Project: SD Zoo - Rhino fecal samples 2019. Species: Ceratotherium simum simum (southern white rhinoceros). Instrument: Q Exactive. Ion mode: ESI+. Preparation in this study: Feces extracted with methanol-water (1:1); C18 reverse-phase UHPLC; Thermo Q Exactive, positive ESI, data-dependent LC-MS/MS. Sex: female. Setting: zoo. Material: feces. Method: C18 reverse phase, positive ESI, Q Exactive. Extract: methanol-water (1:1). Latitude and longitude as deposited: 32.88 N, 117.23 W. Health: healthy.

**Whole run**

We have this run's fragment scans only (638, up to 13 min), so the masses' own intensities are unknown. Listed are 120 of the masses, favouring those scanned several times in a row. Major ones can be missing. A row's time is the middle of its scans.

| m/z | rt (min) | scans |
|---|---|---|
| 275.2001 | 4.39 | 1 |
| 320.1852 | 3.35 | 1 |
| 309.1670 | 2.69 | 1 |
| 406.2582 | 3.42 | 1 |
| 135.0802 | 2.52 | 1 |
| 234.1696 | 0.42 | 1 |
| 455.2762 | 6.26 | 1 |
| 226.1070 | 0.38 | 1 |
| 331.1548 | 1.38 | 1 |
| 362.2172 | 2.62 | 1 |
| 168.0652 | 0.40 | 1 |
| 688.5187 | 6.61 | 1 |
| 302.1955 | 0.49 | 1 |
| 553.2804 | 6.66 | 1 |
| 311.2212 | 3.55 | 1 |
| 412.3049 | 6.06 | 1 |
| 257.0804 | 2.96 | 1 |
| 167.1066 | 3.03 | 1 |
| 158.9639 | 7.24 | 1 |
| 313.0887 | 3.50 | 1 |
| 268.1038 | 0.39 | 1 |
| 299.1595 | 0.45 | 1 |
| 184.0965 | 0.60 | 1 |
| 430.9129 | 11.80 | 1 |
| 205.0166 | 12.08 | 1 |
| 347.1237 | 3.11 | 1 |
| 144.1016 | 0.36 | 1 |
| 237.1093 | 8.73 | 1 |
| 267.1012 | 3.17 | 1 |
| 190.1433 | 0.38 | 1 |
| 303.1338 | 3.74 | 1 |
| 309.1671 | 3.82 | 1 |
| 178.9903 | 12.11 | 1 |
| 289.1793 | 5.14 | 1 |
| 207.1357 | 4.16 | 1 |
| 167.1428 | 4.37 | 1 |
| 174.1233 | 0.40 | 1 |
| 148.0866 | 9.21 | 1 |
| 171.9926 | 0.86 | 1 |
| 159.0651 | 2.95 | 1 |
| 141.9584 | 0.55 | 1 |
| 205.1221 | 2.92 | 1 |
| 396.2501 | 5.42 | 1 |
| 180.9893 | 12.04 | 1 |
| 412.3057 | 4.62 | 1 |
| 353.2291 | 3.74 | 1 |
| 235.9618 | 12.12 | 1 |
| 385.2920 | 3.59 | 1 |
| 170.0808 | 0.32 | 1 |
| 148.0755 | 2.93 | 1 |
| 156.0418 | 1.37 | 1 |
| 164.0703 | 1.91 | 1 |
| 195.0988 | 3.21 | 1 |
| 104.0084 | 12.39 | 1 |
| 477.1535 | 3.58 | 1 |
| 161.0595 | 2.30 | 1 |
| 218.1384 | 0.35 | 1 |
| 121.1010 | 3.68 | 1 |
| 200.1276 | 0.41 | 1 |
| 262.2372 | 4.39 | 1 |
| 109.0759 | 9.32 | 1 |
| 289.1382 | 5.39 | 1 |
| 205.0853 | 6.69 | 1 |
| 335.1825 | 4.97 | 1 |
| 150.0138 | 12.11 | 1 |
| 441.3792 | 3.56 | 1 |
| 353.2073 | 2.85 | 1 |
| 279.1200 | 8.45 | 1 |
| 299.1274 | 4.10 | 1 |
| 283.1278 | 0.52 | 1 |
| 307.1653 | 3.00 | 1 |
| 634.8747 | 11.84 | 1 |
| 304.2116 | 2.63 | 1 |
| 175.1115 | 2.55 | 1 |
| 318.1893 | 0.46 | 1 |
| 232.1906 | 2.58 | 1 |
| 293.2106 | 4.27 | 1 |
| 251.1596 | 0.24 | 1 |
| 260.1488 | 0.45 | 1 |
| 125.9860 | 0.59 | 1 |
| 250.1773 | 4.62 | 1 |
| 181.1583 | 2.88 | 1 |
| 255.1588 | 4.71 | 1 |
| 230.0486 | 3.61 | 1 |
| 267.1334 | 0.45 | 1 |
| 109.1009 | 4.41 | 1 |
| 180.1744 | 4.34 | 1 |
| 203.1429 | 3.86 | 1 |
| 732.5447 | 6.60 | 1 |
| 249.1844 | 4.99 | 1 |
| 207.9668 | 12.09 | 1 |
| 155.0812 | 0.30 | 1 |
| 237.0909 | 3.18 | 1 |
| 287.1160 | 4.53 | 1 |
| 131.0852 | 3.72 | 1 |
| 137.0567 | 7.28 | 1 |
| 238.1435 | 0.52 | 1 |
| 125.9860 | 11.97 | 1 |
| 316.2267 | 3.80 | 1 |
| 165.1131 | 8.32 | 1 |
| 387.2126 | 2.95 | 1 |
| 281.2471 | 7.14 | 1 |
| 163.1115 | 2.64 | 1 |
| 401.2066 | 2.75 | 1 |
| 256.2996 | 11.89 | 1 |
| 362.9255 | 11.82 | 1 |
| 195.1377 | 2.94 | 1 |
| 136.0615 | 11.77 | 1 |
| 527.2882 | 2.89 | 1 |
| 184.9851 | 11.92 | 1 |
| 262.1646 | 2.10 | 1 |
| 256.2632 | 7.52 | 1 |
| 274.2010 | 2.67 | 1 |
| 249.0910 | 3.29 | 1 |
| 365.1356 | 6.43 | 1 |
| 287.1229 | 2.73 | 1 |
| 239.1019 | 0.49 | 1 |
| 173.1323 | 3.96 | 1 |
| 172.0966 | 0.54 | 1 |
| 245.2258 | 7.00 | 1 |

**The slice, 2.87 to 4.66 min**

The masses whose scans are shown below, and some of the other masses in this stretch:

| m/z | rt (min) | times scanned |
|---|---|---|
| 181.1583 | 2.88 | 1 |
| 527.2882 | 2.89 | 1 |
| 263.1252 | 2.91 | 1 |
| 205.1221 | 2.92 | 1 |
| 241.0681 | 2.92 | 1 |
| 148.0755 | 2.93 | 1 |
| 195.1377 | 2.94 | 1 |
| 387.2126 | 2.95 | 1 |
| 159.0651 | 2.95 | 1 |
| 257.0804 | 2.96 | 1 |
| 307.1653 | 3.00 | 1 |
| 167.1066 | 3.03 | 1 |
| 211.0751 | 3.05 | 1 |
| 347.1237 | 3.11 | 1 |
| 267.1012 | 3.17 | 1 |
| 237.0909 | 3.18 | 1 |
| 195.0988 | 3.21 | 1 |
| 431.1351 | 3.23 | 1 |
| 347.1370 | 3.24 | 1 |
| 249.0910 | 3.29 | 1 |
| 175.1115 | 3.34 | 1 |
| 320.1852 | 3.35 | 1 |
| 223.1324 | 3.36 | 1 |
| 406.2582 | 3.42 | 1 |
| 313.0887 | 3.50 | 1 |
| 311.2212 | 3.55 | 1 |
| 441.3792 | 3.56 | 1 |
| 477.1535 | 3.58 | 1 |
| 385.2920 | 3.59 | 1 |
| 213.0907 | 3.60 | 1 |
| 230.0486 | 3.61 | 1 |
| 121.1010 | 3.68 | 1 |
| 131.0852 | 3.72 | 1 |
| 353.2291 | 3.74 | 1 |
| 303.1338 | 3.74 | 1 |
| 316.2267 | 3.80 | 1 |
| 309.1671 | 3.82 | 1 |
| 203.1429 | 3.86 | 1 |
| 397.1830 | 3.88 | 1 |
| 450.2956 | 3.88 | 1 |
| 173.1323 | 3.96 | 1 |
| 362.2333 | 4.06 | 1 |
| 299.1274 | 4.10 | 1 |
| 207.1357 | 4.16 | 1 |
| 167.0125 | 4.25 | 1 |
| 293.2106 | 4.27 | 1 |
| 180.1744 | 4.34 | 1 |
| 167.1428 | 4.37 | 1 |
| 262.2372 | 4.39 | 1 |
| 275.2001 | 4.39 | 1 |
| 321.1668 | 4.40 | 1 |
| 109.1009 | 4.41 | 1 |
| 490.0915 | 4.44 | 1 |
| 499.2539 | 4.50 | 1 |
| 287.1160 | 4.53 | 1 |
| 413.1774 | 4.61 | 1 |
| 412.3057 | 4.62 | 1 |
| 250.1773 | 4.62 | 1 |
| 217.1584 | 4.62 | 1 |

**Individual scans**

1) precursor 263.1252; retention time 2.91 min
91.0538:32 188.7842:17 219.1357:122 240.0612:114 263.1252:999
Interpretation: Ion C13H20NaO4+, likely [M+Na]+ of C13H20O4; structure open. Estimated probability 0.78.
Peak assignments: 91.0538: C7H7+ | 219.1357: C12H20NaO2+ (CO2 lost) | 263.1252: C13H20NaO4+ precursor

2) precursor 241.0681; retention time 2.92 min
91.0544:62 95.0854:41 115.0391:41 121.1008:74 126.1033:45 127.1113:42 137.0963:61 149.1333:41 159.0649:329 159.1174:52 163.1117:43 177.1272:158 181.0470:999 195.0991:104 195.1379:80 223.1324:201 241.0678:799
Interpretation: [M+Na]+ of C9H14O6, probably triacetin, CC(=O)OCC(COC(C)=O)OC(C)=O. Estimated probability 0.82. Class: Glycerolipids.
Structure candidates for C9H14O6 [M+Na]+, most likely first: triacetin, CC(=O)OCC(COC(C)=O)OC(C)=O, p=0.82 | something else, p=0.18
Peak assignments: 91.0544: C7H7+ | 95.0854: C7H11+ | 115.0391: C5H7O3+ | 159.0649: C7H11O4+ (C2H3NaO2 lost) | 181.0470: C7H10NaO4+ (C2H4O2 lost) | 241.0678: C9H14NaO6+ precursor

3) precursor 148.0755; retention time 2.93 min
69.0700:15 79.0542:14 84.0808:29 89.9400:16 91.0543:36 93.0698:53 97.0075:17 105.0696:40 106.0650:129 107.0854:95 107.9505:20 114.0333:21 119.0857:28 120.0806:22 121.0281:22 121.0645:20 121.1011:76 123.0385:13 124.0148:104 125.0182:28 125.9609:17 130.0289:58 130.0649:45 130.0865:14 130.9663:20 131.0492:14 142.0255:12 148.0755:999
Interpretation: Composition C9H10NO+; not identified further.

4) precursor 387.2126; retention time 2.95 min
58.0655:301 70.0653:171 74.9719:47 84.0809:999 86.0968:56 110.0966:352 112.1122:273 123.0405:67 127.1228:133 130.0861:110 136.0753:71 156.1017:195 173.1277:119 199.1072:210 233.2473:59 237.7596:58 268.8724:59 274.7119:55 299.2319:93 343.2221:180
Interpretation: Precursor loses CO2 to 343.2221. Small ions: 156.1017 C8H14NO2+, 136.0753 C8H10NO+, 130.0861 C6H12NO2+, 127.1228 C7H15N2+, 112.1122 C7H14N+, 110.0966 C7H12N+, 86.0968 C5H12N+, 84.0809 C5H10N+, 70.0653 C4H8N+, 58.0655 C3H8N+. Formula candidates: C18H31N2O7+, score 0.15. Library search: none.

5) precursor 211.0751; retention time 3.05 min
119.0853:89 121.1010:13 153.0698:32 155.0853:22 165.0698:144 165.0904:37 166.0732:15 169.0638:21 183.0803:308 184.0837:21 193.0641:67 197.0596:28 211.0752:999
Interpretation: Ion C14H11O2+, likely [M+H]+ of C14H10O2; structure open. Estimated probability 0.85.
Structure candidates for C14H10O2 [M+H]+, most likely first: 9,10-dihydroanthracene-1,4-dione, O=C1C=CC(=O)C2=C1Cc1ccccc1C2, p=0.12 | 1,5-dihydroanthracene-2,6-dione, O=C1C=Cc2cc3c(cc2C1)C=CC(=O)C3, p=0.06 | something else, p=0.82
Peak assignments: 153.0698: C12H9+ (C2H2O2 lost) | 155.0853: C12H11+ (C2O2 lost) | 165.0698: C13H9+ (CH2O2 lost) | 169.0638: C12H9O+ (C2H2O lost) | 183.0803: C13H11O+ (CO lost) | 193.0641: C14H9O+ (H2O lost) | 197.0596: C13H9O2+ (CH2 lost) | 211.0752: C14H11O2+ precursor

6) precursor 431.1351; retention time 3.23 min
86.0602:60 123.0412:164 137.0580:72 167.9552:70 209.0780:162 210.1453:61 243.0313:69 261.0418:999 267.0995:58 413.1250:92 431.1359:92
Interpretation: Small ions: 86.0602 C4H8NO+. Formula candidates: C18H24N4NaO5S+, score 0.12. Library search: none.

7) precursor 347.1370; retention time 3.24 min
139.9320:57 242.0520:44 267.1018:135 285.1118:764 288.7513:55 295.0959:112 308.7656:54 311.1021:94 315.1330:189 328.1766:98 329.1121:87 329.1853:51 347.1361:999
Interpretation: Ion C19H20N2NaO3+, likely [M+Na]+ of C19H20N2O3; structure open. Another ion of the same compound would help confirm this. Estimated probability 0.76.
Peak assignments: 267.1018: C17H15O3+ (C2H5N2Na lost) | 285.1118: C18H16NNaO+• | 347.1361: C19H20N2NaO3+ precursor

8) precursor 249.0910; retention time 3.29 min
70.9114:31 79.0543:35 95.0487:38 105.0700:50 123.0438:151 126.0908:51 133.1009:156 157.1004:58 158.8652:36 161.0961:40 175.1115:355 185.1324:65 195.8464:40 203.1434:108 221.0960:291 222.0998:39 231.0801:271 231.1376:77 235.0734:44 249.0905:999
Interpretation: Composition C17H13O2+; not identified further.

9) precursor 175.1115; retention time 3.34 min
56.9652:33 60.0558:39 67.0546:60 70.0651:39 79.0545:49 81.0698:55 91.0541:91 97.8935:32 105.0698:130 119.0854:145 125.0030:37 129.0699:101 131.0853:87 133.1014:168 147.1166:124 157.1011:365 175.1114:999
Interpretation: Precursor loses H2O to 157.1011, CO to 147.1166, C2H2O to 133.1014, C2H6O to 129.0699. Small ions: 157.1011 C12H13+, 147.1166 C11H15+, 133.1014 C10H13+, 131.0853 C10H11+, 129.0699 C10H9+, 119.0854 C9H11+, 105.0698 C8H9+, 91.0541 C7H7+, 81.0698 C6H9+, 79.0545 C6H7+, 67.0546 C5H7+. No confident formula. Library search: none.

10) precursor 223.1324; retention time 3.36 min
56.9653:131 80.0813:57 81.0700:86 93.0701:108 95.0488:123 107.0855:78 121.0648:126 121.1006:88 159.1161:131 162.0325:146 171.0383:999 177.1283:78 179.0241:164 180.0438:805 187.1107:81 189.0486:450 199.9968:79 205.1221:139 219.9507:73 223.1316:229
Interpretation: Composition C13H19O3+; not identified further. This scan alone may not settle the call. Much of the strong signal is not assigned to this ion.

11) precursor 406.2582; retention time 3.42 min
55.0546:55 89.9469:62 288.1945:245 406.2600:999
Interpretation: Best ion formula, uncertain: C23H36NO5+. This scan alone may not settle the call.

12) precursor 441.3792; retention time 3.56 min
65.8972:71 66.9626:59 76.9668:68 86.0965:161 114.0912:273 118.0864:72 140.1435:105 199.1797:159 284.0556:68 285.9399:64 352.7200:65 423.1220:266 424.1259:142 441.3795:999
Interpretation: Small ions: 140.1435 C9H18N+, 118.0864 C5H12NO2+, 114.0912 C6H12NO+, 86.0965 C5H12N+. No confident formula. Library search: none.

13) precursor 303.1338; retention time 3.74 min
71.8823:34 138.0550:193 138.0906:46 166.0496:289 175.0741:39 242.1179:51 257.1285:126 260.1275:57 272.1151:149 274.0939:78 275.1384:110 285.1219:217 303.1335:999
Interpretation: Ion C16H19N2O4+, likely [M+H]+ of C16H18N2O4; structure open. Estimated probability 0.86.
Peak assignments: 138.0550: C7H8NO2+ | 138.0906: C8H12NO+ | 166.0496: C8H8NO3+ | 242.1179: C15H16NO2+ (CH3NO2 lost) | 257.1285: C15H17N2O2+ (CH2O2 lost) | 260.1275: C15H18NO3+ (HNCO lost) | 272.1151: C15H16N2O3+• | 274.0939: C14H14N2O4+• | 275.1384: C15H19N2O3+ (CO lost) | 303.1335: C16H19N2O4+ precursor

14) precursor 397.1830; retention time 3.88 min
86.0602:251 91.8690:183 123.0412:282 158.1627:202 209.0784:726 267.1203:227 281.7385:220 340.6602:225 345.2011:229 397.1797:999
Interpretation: Best ion formula, uncertain: C18H30NaO8+. This scan alone may not settle the call.

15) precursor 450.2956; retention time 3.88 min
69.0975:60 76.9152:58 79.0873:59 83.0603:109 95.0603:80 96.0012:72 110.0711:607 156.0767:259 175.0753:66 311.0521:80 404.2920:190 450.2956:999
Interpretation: Ion C24H40N3O5+, likely [M+H]+ of C24H39N3O5; structure open. Estimated probability 0.74. Class: Carboxylic acids and derivatives.
Peak assignments: 83.0603: C4H7N2+ | 95.0603: C5H7N2+ | 110.0711: C5H8N3+ | 156.0767: C6H10N3O2+ | 175.0753: C11H11O2+ | 450.2956: C24H40N3O5+ precursor

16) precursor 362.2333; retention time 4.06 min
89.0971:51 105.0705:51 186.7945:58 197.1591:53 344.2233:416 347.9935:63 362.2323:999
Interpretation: Composition C21H32NO4+; not identified further. This scan alone may not settle the call.

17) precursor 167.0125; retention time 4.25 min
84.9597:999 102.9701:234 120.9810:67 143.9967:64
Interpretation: Likely inorganic or metal-containing ion. Estimated probability 0.80.

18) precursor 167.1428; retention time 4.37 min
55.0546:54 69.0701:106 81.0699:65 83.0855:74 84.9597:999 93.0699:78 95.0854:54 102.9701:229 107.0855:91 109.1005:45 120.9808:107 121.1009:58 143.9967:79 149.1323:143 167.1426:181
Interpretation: Composition C11H19O+; not identified further. Much of the strong signal is not assigned to this ion.

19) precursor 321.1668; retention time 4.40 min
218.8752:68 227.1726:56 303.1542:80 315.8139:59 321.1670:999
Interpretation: Best ion formula, uncertain: C16H26NaO5+. This scan alone may not settle the call.

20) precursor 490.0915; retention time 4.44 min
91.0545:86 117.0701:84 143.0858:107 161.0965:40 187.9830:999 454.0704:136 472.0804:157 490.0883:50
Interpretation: Precursor loses H2O to 472.0804, 2 H2O to 454.0704. Small ions: 143.0858 C11H11+, 117.0701 C9H9+, 91.0545 C7H7+. No confident formula. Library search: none.

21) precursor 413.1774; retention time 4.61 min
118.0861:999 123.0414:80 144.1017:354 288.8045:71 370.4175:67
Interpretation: Small ions: 144.1017 C7H14NO2+, 118.0861 C5H12NO2+. No confident formula. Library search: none.

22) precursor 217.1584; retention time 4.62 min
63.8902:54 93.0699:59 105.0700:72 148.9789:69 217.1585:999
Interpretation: Ion C15H21O+, likely [M+H]+ of C15H20O; structure open. Estimated probability 0.80.
Peak assignments: 93.0699: C7H9+ | 105.0700: C8H9+ | 217.1585: C15H21O+ precursor

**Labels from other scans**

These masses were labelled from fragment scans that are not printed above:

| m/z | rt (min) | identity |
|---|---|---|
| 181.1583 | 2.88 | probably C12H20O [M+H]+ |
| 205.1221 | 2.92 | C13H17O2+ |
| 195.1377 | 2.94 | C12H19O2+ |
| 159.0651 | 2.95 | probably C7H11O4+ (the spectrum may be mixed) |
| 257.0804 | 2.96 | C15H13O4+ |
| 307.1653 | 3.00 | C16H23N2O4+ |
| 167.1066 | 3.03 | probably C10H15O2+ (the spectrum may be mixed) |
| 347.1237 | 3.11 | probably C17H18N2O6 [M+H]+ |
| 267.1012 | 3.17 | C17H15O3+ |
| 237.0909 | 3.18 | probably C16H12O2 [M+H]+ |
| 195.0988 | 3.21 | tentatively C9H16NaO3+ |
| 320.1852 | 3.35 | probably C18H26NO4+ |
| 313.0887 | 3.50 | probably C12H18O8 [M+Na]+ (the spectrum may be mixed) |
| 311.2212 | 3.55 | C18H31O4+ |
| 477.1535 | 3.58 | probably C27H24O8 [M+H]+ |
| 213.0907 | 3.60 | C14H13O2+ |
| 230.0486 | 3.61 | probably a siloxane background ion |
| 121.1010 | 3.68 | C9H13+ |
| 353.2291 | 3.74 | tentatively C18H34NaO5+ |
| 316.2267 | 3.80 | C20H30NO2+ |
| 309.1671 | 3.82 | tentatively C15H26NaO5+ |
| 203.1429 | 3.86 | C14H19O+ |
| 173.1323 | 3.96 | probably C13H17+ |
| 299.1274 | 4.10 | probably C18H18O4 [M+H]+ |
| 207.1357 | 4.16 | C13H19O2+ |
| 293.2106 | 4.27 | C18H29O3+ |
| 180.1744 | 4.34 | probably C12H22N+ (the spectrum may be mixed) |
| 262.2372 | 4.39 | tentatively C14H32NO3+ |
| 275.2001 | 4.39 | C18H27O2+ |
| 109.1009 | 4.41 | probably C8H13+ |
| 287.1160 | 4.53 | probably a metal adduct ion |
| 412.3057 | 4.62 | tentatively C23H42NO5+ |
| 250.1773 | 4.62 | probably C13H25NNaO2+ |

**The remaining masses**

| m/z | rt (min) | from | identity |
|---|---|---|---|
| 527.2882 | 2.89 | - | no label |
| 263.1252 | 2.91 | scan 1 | probably C13H20O4 [M+Na]+ |
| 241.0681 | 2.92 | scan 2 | likely triacetin, C9H14O6 [M+Na]+ |
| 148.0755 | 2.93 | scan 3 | probably C9H10NO+ |
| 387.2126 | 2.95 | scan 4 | no label |
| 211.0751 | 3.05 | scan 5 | probably C14H10O2 [M+H]+ |
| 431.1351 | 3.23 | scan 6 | no label |
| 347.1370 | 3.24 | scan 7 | probably C19H20N2O3 [M+Na]+ |
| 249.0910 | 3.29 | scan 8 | probably C17H13O2+ |
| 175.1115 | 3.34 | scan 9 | no label |
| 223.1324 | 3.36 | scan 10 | probably C13H19O3+ (the spectrum may be mixed) |
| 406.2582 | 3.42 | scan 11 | tentatively C23H36NO5+ |
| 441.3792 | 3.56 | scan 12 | no label |
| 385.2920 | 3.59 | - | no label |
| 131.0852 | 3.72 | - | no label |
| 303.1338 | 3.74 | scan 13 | probably C16H18N2O4 [M+H]+ |
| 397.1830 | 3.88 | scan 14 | tentatively C18H30NaO8+ |
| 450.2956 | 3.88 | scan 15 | probably C24H39N3O5 [M+H]+ |
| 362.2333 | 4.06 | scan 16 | probably C21H32NO4+ |
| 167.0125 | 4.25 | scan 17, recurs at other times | probably an inorganic or metal-containing ion (perhaps background, or a peak's tail) |
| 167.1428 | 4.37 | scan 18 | probably C11H19O+ (the spectrum may be mixed) |
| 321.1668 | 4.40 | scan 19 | tentatively C16H26NaO5+ |
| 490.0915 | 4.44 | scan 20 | no label |
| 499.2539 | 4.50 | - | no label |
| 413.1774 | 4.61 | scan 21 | no label |
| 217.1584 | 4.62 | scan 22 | probably C15H20O [M+H]+ |